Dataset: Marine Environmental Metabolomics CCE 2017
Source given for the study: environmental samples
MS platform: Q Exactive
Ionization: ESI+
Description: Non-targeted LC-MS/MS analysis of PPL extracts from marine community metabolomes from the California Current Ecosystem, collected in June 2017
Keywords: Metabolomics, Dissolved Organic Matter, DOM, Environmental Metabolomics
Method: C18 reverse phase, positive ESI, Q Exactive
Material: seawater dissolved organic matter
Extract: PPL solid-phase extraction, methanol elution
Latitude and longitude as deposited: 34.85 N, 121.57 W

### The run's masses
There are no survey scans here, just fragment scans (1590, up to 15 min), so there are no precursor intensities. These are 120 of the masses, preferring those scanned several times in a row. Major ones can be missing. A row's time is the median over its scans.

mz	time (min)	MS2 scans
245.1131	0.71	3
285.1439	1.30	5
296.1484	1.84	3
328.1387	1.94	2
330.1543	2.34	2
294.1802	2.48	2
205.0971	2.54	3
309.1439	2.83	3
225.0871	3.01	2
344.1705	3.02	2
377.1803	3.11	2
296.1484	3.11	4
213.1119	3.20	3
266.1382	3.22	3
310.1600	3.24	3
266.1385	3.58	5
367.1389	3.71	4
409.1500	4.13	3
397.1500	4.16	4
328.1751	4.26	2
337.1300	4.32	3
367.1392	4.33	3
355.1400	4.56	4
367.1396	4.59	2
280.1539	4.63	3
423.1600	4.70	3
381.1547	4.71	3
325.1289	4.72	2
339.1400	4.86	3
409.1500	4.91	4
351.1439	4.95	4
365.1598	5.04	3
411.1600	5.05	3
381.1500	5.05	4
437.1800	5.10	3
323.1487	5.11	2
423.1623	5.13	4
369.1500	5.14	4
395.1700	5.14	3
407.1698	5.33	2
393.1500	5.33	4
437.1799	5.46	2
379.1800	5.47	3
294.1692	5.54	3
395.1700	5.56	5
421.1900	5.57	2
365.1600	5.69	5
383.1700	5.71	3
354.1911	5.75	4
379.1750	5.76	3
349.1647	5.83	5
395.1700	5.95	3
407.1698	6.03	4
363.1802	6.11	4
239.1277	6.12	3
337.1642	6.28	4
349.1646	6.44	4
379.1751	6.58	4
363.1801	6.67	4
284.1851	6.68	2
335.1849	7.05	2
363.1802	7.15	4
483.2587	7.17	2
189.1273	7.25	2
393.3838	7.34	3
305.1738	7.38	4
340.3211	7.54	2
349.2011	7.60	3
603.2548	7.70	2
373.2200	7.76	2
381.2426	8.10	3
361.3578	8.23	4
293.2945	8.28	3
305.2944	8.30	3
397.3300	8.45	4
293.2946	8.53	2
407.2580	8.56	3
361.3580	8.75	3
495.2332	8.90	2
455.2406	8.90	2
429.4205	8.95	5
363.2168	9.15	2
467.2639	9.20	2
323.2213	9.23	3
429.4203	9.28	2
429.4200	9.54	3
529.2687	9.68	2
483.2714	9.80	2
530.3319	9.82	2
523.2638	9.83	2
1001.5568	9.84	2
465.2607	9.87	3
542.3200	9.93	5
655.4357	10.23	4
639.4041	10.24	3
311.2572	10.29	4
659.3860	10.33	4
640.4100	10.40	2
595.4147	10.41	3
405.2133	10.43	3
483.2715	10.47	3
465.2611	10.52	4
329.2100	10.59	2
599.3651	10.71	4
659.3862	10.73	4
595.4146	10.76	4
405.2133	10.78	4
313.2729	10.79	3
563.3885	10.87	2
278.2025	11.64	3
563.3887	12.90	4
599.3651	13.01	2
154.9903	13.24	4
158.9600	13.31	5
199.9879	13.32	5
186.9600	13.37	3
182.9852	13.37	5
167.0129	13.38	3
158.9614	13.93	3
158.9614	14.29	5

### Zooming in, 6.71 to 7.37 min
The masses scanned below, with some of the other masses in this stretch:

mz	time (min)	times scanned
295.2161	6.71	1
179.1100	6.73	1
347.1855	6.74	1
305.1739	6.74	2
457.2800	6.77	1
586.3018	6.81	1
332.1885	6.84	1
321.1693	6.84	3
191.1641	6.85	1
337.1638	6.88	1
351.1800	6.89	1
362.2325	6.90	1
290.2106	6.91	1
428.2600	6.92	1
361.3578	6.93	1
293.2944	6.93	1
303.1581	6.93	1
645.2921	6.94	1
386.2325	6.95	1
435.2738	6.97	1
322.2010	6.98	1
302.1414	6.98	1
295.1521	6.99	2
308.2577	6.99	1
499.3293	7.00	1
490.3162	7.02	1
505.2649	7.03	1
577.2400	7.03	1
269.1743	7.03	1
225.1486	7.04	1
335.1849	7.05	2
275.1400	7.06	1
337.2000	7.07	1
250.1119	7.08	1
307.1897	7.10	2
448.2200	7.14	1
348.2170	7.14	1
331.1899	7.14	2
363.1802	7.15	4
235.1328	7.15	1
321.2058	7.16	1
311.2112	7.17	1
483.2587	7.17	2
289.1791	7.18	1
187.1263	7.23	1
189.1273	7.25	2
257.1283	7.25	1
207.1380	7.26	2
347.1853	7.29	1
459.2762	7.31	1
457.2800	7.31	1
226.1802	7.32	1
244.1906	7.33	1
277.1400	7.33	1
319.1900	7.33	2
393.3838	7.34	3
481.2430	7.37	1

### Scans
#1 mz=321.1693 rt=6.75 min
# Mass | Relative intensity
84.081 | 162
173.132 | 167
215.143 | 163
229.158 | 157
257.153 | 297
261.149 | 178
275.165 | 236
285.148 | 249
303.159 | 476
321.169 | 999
Losses from the precursor: H2O to 303.159, 2 H2O to 285.148, CH2O2 to 275.165, CH2O2 + H2O to 257.153. By mass alone: 173.132 C13H17+, 84.081 C5H10N+. No formula scored well. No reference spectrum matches.

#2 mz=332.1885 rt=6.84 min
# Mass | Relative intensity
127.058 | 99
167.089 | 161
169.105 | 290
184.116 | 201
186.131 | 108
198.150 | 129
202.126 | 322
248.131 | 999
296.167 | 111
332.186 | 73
Ion C16H30NO4S+, likely [M+H]+ of C16H29NO4S; structure open.
Peak formulas, by exact mass:
- 127.058 C7H11S+
- 167.089 C10H15S+
- 169.105 C10H17S+
- 184.116 C10H18NS+
- 186.131 C10H20NS+
- 198.150 C11H20NO2+
- 202.126 C10H20NOS+
- 248.131 C11H22NO3S+ (C5H8O lost)
- 332.186 precursor

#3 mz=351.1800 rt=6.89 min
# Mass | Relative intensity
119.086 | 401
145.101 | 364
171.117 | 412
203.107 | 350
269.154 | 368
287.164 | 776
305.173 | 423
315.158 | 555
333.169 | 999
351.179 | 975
Ion C19H27O6+, likely [M+H]+ of C19H26O6; structure open.
Peak formulas, by exact mass:
- 119.086 C9H11+
- 171.117 C13H15+
- 203.107 C13H15O2+
- 269.154 C18H21O2+
- 287.164 C18H23O3+ (CH2O2 + H2O lost)
- 315.158 C19H23O4+ (2 H2O lost)
- 333.169 C19H25O5+ (H2O lost)
- 351.179 precursor

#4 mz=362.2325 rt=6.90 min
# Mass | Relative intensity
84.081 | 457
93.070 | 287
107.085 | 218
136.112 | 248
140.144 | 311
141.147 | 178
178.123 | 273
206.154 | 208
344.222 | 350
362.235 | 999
Ion C21H32NO4+, likely [M+H]+ of C21H31NO4; structure open.
Peak formulas, by exact mass:
- 84.081 C5H10N+
- 93.070 C7H9+
- 107.085 C8H11+
- 136.112 C9H14N+
- 140.144 C9H18N+
- 178.123 C11H16NO+
- 206.154 C13H20NO+
- 344.222 C21H30NO3+ (H2O lost)
- 362.235 precursor

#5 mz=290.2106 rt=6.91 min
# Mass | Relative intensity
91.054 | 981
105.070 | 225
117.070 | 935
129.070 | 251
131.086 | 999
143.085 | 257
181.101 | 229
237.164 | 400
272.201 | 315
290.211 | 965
Composition C18H28NO2+; not identified further.
Peak formulas, by exact mass:
- 91.054 C7H7+
- 105.070 C8H9+
- 117.070 C9H9+
- 129.070 C10H9+
- 131.086 C10H11+
- 143.085 C11H11+
- 237.164 C18H21+ (2 H2O + NH3 lost)
- 272.201 C18H26NO+ (H2O lost)
- 290.211 precursor

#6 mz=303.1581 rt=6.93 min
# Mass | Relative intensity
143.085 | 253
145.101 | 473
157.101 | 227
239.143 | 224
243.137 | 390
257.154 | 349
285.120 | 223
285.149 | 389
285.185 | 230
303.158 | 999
Composition C18H23O4+; not identified further.
Peak formulas, by exact mass:
- 143.085 C11H11+
- 157.101 C12H13+
- 239.143 C17H19O+ (CH2O2 + H2O lost)
- 243.137 C16H19O2+ (C2H4O2 lost)
- 257.154 C17H21O2+ (CH2O2 lost)
- 285.149 C18H21O3+ (H2O lost)
- 303.158 precursor

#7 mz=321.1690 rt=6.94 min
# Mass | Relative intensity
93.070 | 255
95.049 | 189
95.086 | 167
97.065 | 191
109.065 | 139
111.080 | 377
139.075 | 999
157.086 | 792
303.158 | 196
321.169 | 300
Composition C18H25O5+; not identified further.
Peak formulas, by exact mass:
- 93.070 C7H9+
- 95.049 C6H7O+
- 95.086 C7H11+
- 97.065 C6H9O+
- 109.065 C7H9O+
- 111.080 C7H11O+
- 139.075 C8H11O2+
- 157.086 C8H13O3+
- 303.158 C18H23O4+ (H2O lost)
- 321.169 precursor

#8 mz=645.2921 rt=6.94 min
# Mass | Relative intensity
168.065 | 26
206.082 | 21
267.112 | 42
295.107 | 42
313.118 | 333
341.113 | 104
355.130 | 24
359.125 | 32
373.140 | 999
Candidate ion formulas, none certain: C35H41N4O8+, score 0.10. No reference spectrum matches.

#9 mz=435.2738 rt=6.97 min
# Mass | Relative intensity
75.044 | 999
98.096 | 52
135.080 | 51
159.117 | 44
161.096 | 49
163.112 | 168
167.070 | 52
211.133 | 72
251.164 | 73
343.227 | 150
Composition C25H39O6+; not identified further.
Peak formulas, by exact mass:
- 75.044 C3H7O2+
- 135.080 C9H11O+
- 159.117 C12H15+
- 161.096 C11H13O+
- 163.112 C11H15O+
- 167.070 C9H11O3+
- 211.133 C12H19O3+
- 251.164 C15H23O3+
- 343.227 C22H31O3+ (C3H8O3 lost)

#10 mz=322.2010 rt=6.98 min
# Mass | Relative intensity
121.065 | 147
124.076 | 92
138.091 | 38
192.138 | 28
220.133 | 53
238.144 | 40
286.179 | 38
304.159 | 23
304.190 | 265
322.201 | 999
Composition C18H28NO4+; not identified further.
Peak formulas, by exact mass:
- 121.065 C8H9O+
- 124.076 C7H10NO+
- 138.091 C8H12NO+
- 192.138 C12H18NO+
- 220.133 C13H18NO2+
- 238.144 C13H20NO3+ (C5H8O lost)
- 286.179 C18H24NO2+ (2 H2O lost)
- 304.190 C18H26NO3+ (H2O lost)
- 322.201 precursor

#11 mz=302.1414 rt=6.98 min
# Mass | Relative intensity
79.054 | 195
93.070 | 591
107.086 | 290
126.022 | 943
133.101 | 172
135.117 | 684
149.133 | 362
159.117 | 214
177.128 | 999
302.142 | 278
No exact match. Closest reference: FA 18:3 amide of taurine ([M+H]+ 386.2360), shifted by -84.0939 (-C6H12). 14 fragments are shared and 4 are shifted. That gives C14H23NO4S ([M+H]+). The link is tentative.
Peak formulas, by exact mass:
- 79.054 C6H7+
- 93.070 C7H9+
- 107.086 C8H11+
- 126.022 C2H8NO3S+
- 135.117 C10H15+
- 149.133 C11H17+
- 159.117 C12H15+
- 177.128 C12H17O+
- 302.142 precursor

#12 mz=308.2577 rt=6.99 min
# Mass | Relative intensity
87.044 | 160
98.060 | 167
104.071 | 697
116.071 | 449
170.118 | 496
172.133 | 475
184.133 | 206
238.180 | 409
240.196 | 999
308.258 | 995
Composition C19H34NO2+; not identified further.
Peak formulas, by exact mass:
- 87.044 C4H7O2+
- 98.060 C5H8NO+
- 104.071 C4H10NO2+
- 116.071 C5H10NO2+
- 170.118 C9H16NO2+
- 172.133 C9H18NO2+
- 184.133 C10H18NO2+
- 238.180 C14H24NO2+ (C5H10 lost)
- 240.196 C14H26NO2+ (C5H8 lost)
- 308.258 precursor

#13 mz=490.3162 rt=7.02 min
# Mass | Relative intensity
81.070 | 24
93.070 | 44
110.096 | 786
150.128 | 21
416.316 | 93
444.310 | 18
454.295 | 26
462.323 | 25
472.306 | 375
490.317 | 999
Composition C28H44NO6+; not identified further.
Peak formulas, by exact mass:
- 93.070 C7H9+
- 110.096 C7H12N+
- 416.316 C26H42NO3+ (C2H2O3 lost)
- 472.306 C28H42NO5+ (H2O lost)
- 490.317 precursor

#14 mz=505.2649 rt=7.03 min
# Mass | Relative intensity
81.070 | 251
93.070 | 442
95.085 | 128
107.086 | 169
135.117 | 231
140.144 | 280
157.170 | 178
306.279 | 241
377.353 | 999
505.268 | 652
By mass alone: 157.170 C9H21N2+, 140.144 C9H18N+, 135.117 C10H15+, 107.086 C8H11+, 95.085 C7H11+, 93.070 C7H9+, 81.070 C6H9+. No formula scored well. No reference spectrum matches.

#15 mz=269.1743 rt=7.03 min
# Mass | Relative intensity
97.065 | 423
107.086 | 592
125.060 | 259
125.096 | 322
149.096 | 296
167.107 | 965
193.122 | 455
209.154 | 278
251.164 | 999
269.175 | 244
Composition C15H25O4+; not identified further.
Peak formulas, by exact mass:
- 97.065 C6H9O+
- 107.086 C8H11+
- 125.060 C7H9O2+
- 125.096 C8H13O+
- 149.096 C10H13O+
- 167.107 C10H15O2+
- 193.122 C12H17O2+ (C3H8O2 lost)
- 209.154 C13H21O2+ (C2H4O2 lost)
- 251.164 C15H23O3+ (H2O lost)
- 269.175 precursor

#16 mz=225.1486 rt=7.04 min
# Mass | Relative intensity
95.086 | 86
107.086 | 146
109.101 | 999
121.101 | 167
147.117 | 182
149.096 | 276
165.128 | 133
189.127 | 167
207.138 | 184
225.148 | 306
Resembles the [M+H]+ spectrum of 7-methylidene-10-oxo-4-propan-2-ylundec-5-enoic acid (C=C(C=CC(CCC(=O)O)C(C)C)CCC(C)=O, m/z 253.1798); the precursor differs by -C2H4. (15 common, 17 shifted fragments) Likely C13H20O3, observed as [M+H]+. The scaffold is a hypothesis.
Peak formulas, by exact mass:
- 95.086 C7H11+
- 107.086 C8H11+
- 109.101 C8H13+
- 121.101 C9H13+
- 147.117 C11H15+ (C2H6O3 lost)
- 149.096 C10H13O+ (C3H8O2 lost)
- 165.128 C11H17O+ (C2H4O2 lost)
- 189.127 C13H17O+ (2 H2O lost)
- 207.138 C13H19O2+ (H2O lost)
- 225.148 precursor

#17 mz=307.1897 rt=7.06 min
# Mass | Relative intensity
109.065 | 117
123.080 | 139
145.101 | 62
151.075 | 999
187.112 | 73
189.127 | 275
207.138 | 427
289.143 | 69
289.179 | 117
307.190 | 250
Composition C18H27O4+; not identified further.
Peak formulas, by exact mass:
- 109.065 C7H9O+
- 123.080 C8H11O+
- 151.075 C9H11O2+
- 187.112 C13H15O+
- 189.127 C13H17O+
- 207.138 C13H19O2+
- 289.179 C18H25O3+ (H2O lost)
- 307.190 precursor

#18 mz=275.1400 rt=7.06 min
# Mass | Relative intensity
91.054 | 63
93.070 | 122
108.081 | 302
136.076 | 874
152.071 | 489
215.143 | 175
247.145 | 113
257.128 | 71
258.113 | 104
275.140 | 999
Ion C15H19N2O3+, likely [M+H]+ of C15H18N2O3; structure open.
Peak formulas, by exact mass:
- 91.054 C7H7+
- 93.070 C7H9+
- 108.081 C7H10N+
- 136.076 C8H10NO+
- 152.071 C8H10NO2+
- 247.145 C14H19N2O2+ (CO lost)
- 257.128 C15H17N2O2+ (H2O lost)
- 258.113 C15H16NO3+ (NH3 lost)
- 275.140 precursor

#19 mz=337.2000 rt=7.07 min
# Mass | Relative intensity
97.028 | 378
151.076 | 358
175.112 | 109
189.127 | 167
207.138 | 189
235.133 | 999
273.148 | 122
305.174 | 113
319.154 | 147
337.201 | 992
Ion C19H29O5+, likely [M+H]+ of C19H28O5; structure open.
Peak formulas, by exact mass:
- 97.028 C5H5O2+
- 151.076 C9H11O2+
- 175.112 C12H15O+
- 189.127 C13H17O+
- 207.138 C13H19O2+
- 235.133 C14H19O3+
- 273.148 C17H21O3+
- 305.174 C18H25O4+ (CH4O lost)
- 337.201 precursor

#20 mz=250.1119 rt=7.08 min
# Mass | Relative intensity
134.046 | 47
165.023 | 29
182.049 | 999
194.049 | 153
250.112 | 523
Tentatively N-(3-methylbut-2-enyl)-2-methylsulfanyl-7H-purin-6-amine, CSc1nc(NCC=C(C)C)c2[nH]cnc2n1 (C11H15N5S, [M+H]+).
Peak formulas, by exact mass:
- 134.046 C5H4N5+
- 182.049 C6H8N5S+ (C5H8 lost)
- 194.049 C7H8N5S+ (C4H8 lost)
- 250.112 precursor
Chance of each structure for C11H15N5S [M+H]+:
- N-(3-methylbut-2-enyl)-2-methylsulfanyl-7H-purin-6-amine, CSc1nc(NCC=C(C)C)c2[nH]cnc2n1, p=61%
- other, p=39%

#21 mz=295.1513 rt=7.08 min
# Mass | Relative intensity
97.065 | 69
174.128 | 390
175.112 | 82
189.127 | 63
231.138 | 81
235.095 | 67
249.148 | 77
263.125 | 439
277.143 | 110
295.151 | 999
Losses from the precursor: CH4O to 263.125. By mass alone: 174.128 C12H16N+, 97.065 C6H9O+. No formula scored well. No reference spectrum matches.

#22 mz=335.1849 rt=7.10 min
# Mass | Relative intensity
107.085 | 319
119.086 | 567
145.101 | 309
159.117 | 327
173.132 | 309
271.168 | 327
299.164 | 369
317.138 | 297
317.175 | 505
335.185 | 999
Composition C19H27O5+; not identified further.
Peak formulas, by exact mass:
- 107.085 C8H11+
- 119.086 C9H11+
- 159.117 C12H15+
- 173.132 C13H17+
- 299.164 C19H23O3+ (2 H2O lost)
- 317.175 C19H25O4+ (H2O lost)
- 335.185 precursor

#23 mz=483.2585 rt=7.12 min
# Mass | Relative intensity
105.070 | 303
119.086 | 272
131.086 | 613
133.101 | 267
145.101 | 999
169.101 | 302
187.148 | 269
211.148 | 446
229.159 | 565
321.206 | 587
Composition C25H39O9+; not identified further.
Peak formulas, by exact mass:
- 105.070 C8H9+
- 119.086 C9H11+
- 131.086 C10H11+
- 169.101 C13H13+
- 187.148 C14H19+
- 211.148 C16H19+
- 229.159 C16H21O+
- 321.206 C19H29O4+

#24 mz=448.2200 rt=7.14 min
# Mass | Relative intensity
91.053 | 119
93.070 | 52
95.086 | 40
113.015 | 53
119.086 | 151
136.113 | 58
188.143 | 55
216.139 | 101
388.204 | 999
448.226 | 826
By mass alone: 136.113 C9H14N+, 119.086 C9H11+, 93.070 C7H9+. No formula scored well. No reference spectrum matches.

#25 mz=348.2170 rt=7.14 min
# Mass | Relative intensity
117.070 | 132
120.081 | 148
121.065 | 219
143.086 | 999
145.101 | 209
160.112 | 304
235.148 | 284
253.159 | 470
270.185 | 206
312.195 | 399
Composition C20H30NO4+; not identified further.
Peak formulas, by exact mass:
- 117.070 C9H9+
- 120.081 C8H10N+
- 121.065 C8H9O+
- 143.086 C11H11+
- 160.112 C11H14N+
- 235.148 C18H19+
- 253.159 C18H21O+
- 270.185 C18H24NO+ (C2H6O3 lost)
- 312.195 C20H26NO2+ (2 H2O lost)

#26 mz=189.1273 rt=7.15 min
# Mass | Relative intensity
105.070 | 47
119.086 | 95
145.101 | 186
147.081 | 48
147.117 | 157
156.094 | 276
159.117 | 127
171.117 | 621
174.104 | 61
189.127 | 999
Composition C13H17O+; not identified further.
Peak formulas, by exact mass:
- 105.070 C8H9+ (C5H8O lost)
- 119.086 C9H11+ (C4H6O lost)
- 147.081 C10H11O+ (C3H6 lost)
- 147.117 C11H15+ (C2H2O lost)
- 156.094 C12H12+•
- 159.117 C12H15+ (CH2O lost)
- 171.117 C13H15+ (H2O lost)
- 189.127 precursor

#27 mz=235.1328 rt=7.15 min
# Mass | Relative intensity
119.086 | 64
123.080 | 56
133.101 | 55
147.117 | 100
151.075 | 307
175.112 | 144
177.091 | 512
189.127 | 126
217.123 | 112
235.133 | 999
Ion C14H19O3+, likely [M+H]+ of C14H18O3; structure open.
Peak formulas, by exact mass:
- 119.086 C9H11+
- 123.080 C8H11O+
- 147.117 C11H15+ (C3H4O3 lost)
- 151.075 C9H11O2+ (C5H8O lost)
- 175.112 C12H15O+ (C2H4O2 lost)
- 177.091 C11H13O2+ (C3H6O lost)
- 189.127 C13H17O+ (CH2O2 lost)
- 217.123 C14H17O2+ (H2O lost)
- 235.133 precursor

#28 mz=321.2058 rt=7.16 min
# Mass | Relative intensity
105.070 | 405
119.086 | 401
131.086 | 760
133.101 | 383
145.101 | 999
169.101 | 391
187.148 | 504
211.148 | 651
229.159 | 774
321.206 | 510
Composition C19H29O4+; not identified further.
Peak formulas, by exact mass:
- 105.070 C8H9+
- 119.086 C9H11+
- 131.086 C10H11+
- 169.101 C13H13+
- 187.148 C14H19+
- 211.148 C16H19+
- 229.159 C16H21O+ (C3H8O3 lost)
- 321.206 precursor

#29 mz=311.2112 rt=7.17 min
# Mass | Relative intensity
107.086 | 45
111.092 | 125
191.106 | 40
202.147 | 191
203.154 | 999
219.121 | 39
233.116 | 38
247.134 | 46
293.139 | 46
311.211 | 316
Composition C20H27N2O+; not identified further.
Peak formulas, by exact mass:
- 107.086 C8H11+
- 111.092 C6H11N2+
- 202.147 C13H18N2+•
- 203.154 C13H19N2+
- 311.211 precursor

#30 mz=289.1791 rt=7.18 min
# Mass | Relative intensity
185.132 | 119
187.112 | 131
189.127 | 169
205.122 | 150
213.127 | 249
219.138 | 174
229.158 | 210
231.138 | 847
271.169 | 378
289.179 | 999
Composition C18H25O3+; not identified further.
Peak formulas, by exact mass:
- 185.132 C14H17+
- 187.112 C13H15O+
- 189.127 C13H17O+
- 205.122 C13H17O2+ (C5H8O lost)
- 213.127 C15H17O+ (C3H8O2 lost)
- 219.138 C14H19O2+ (C4H6O lost)
- 229.158 C16H21O+ (C2H4O2 lost)
- 231.138 C15H19O2+ (C3H6O lost)
- 271.169 C18H23O2+ (H2O lost)
- 289.179 precursor

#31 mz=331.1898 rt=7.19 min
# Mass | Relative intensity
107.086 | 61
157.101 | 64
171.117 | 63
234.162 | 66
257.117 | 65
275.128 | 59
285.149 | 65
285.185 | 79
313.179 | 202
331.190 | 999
Composition C20H27O4+; not identified further.
Peak formulas, by exact mass:
- 107.086 C8H11+
- 157.101 C12H13+
- 171.117 C13H15+
- 234.162 C15H22O2+•
- 257.117 C16H17O3+ (C4H10O lost)
- 275.128 C16H19O4+ (C4H8 lost)
- 285.149 C18H21O3+ (C2H6O lost)
- 285.185 C19H25O2+ (CH2O2 lost)
- 313.179 C20H25O3+ (H2O lost)
- 331.190 precursor

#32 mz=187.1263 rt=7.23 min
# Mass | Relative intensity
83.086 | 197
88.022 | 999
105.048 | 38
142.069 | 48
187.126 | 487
Likely 3-cyclohexyl-1,1-dimethylthiourea, CN(C)C(=S)NC1CCCCC1 (C9H18N2S, [M+H]+).
Peak formulas, by exact mass:
- 83.086 C6H11+ (piece *C1CCCCC1)
- 88.022 C3H6NS+ (C6H13N lost)
- 142.069 C7H12NS+ (C2H7N lost)
- 187.126 precursor
Chance of each structure for C9H18N2S [M+H]+:
- 3-cyclohexyl-1,1-dimethylthiourea, CN(C)C(=S)NC1CCCCC1, p=76%
- other, p=24%

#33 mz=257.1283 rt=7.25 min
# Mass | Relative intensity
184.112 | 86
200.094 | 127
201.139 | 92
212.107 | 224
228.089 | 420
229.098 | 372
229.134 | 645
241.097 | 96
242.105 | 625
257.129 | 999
Composition C15H17N2O2+; not identified further.
Peak formulas, by exact mass:
- 184.112 C13H14N+ (C2H3NO2 lost)
- 200.094 C12H12N2O+•
- 201.139 C13H17N2+ (C2O2 lost)
- 212.107 C14H14NO+ (CH3NO lost)
- 228.089 C13H12N2O2+•
- 229.098 C13H13N2O2+ (C2H4 lost)
- 229.134 C14H17N2O+ (CO lost)
- 241.097 C14H13N2O2+ (CH4 lost)
- 242.105 C14H14N2O2+•
- 257.129 precursor

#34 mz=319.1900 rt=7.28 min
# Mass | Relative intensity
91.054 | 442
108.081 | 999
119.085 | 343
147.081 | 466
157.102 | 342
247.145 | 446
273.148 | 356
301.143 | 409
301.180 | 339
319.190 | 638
Composition C19H27O4+; not identified further.
Peak formulas, by exact mass:
- 91.054 C7H7+
- 119.085 C9H11+
- 147.081 C10H11O+
- 157.102 C12H13+
- 273.148 C17H21O3+ (C2H6O lost)
- 301.180 C19H25O3+ (H2O lost)
- 319.190 precursor

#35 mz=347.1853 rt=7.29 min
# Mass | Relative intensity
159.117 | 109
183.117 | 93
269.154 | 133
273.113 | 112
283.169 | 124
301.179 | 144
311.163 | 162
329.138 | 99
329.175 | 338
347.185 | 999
Composition C20H27O5+; not identified further.
Peak formulas, by exact mass:
- 159.117 C12H15+
- 183.117 C14H15+
- 269.154 C18H21O2+ (C2H6O3 lost)
- 273.113 C16H17O4+ (C4H10O lost)
- 283.169 C19H23O2+ (CH2O2 + H2O lost)
- 301.179 C19H25O3+ (CH2O2 lost)
- 311.163 C20H23O3+ (2 H2O lost)
- 329.175 C20H25O4+ (H2O lost)
- 347.185 precursor

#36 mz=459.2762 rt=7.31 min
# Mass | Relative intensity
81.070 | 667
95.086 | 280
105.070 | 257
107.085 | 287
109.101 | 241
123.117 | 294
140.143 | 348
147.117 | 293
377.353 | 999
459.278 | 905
By mass alone: 147.117 C11H15+, 140.143 C9H18N+, 123.117 C9H15+, 109.101 C8H13+, 107.085 C8H11+, 105.070 C8H9+, 95.086 C7H11+, 81.070 C6H9+. No formula scored well. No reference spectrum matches.

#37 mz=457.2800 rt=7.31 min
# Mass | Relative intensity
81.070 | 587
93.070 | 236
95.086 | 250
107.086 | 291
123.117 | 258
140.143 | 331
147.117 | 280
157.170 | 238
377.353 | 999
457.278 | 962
By mass alone: 157.170 C9H21N2+, 147.117 C11H15+, 140.143 C9H18N+, 123.117 C9H15+, 107.086 C8H11+, 95.086 C7H11+, 93.070 C7H9+, 81.070 C6H9+. No formula scored well. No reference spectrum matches.

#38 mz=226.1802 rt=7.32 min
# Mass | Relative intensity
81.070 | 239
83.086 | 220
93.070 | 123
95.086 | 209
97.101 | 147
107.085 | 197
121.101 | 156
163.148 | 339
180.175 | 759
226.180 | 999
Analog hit: Brassylic acid | O=C(O)CCCCCCCCCCCC(=O)O | [M+H-H2O]+ | delta -0.9840 | +HN -O. (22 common, 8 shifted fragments) That gives C13H24NO2+. Suggests O replaced by NH (such as acid to amide). The scaffold is a hypothesis.
Peak formulas, by exact mass:
- 81.070 C6H9+
- 83.086 C6H11+
- 93.070 C7H9+
- 95.086 C7H11+
- 97.101 C7H13+
- 107.085 C8H11+
- 121.101 C9H13+
- 163.148 C12H19+ (CH5NO2 lost)
- 180.175 C12H22N+ (CH2O2 lost)
- 226.180 precursor

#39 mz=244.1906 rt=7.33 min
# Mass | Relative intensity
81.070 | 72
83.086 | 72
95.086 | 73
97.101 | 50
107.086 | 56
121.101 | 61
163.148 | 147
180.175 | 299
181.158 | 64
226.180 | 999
Ion C13H26NO3+, likely [M+H]+ of C13H25NO3; structure open. Likely class: Fatty Acyls.
Peak formulas, by exact mass:
- 81.070 C6H9+
- 83.086 C6H11+
- 95.086 C7H11+
- 97.101 C7H13+
- 107.086 C8H11+
- 121.101 C9H13+
- 163.148 C12H19+
- 180.175 C12H22N+ (CH2O2 + H2O lost)
- 181.158 C12H21O+ (CH5NO2 lost)
- 226.180 C13H24NO2+ (H2O lost)
Chance of each structure for C13H25NO3 [M+H]+:
- 13-amino-13-oxotridecanoic acid, NC(=O)CCCCCCCCCCCC(=O)O (in silico), p=21%
- other, p=79%

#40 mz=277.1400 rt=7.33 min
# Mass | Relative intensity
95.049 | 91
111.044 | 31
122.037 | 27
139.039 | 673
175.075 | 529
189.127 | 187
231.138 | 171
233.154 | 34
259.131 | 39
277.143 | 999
By mass alone: 139.039 C7H7O3+, 95.049 C6H7O+. No formula scored well. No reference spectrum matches.

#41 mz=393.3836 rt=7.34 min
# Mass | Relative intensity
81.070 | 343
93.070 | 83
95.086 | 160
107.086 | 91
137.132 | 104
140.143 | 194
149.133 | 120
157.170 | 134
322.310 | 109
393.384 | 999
Ion C25H49N2O+, likely [M+H]+ of C25H48N2O; structure open. Likely class: Prenol lipids.
Peak formulas, by exact mass:
- 81.070 C6H9+
- 93.070 C7H9+
- 95.086 C7H11+
- 107.086 C8H11+
- 137.132 C10H17+
- 140.143 C9H18N+
- 149.133 C11H17+
- 157.170 C9H21N2+
- 322.310 C21H40NO+ (C4H9N lost)
- 393.384 precursor

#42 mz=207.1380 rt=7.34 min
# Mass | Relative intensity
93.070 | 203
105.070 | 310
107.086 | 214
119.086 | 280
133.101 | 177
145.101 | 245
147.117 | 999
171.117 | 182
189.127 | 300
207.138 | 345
Composition C13H19O2+; not identified further.
Peak formulas, by exact mass:
- 93.070 C7H9+
- 105.070 C8H9+
- 107.086 C8H11+
- 119.086 C9H11+ (C4H8O2 lost)
- 147.117 C11H15+ (C2H4O2 lost)
- 171.117 C13H15+ (2 H2O lost)
- 189.127 C13H17O+ (H2O lost)
- 207.138 precursor

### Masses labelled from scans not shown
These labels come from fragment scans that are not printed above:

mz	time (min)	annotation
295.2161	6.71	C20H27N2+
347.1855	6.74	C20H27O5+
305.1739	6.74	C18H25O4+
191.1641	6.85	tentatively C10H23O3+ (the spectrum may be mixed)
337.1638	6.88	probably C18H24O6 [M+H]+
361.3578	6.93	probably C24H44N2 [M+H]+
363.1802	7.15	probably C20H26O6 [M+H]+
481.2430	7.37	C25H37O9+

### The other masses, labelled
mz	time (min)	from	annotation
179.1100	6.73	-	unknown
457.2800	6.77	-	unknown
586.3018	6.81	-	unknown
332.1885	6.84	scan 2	probably C16H29NO4S [M+H]+
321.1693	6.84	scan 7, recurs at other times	C18H25O5+ (perhaps background, or a peak's tail)
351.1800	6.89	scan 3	probably C19H26O6 [M+H]+
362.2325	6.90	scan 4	probably C21H31NO4 [M+H]+
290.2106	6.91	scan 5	C18H28NO2+
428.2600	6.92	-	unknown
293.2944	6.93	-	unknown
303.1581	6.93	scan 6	C18H23O4+
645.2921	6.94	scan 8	unknown
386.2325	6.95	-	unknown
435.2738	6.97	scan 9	C25H39O6+
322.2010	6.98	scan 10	C18H28NO4+
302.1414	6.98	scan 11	probably C14H23NO4S [M+H]+
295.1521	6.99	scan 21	unknown
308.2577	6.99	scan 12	C19H34NO2+
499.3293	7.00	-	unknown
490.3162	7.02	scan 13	C28H44NO6+
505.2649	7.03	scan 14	unknown
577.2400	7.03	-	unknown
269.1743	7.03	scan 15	C15H25O4+
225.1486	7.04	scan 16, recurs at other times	probably C13H20O3 [M+H]+ (perhaps background, or a peak's tail)
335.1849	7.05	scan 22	C19H27O5+
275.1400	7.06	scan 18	probably C15H18N2O3 [M+H]+
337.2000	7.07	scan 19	probably C19H28O5 [M+H]+
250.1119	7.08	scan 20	tentatively N-(3-methylbut-2-enyl)-2-methylsulfanyl-7H-purin-6-amine, C11H15N5S [M+H]+
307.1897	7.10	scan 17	C18H27O4+
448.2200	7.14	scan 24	unknown
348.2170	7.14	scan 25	C20H30NO4+
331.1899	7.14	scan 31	C20H27O4+
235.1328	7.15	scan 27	probably C14H18O3 [M+H]+
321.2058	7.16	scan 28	C19H29O4+
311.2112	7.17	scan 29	C20H27N2O+
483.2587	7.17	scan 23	C25H39O9+
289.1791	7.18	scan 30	C18H25O3+
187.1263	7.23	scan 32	likely 3-cyclohexyl-1,1-dimethylthiourea, C9H18N2S [M+H]+
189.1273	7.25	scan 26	C13H17O+
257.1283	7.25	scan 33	C15H17N2O2+
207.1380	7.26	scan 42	C13H19O2+
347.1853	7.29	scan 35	C20H27O5+
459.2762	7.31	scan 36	unknown
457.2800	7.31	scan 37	unknown
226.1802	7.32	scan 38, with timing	probably [M+H-H2O]+ of the molecule that gives 244.1906 (C13H25NO3)
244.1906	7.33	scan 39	probably C13H25NO3 [M+H]+
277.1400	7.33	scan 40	unknown
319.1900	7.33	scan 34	C19H27O4+
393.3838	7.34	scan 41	probably C25H48N2O [M+H]+

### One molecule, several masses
- At 7.33 min, 2 masses probably come from one molecule, C13H25NO3: 244.1906 [M+H]+ and 226.1802 [M+H-H2O]+.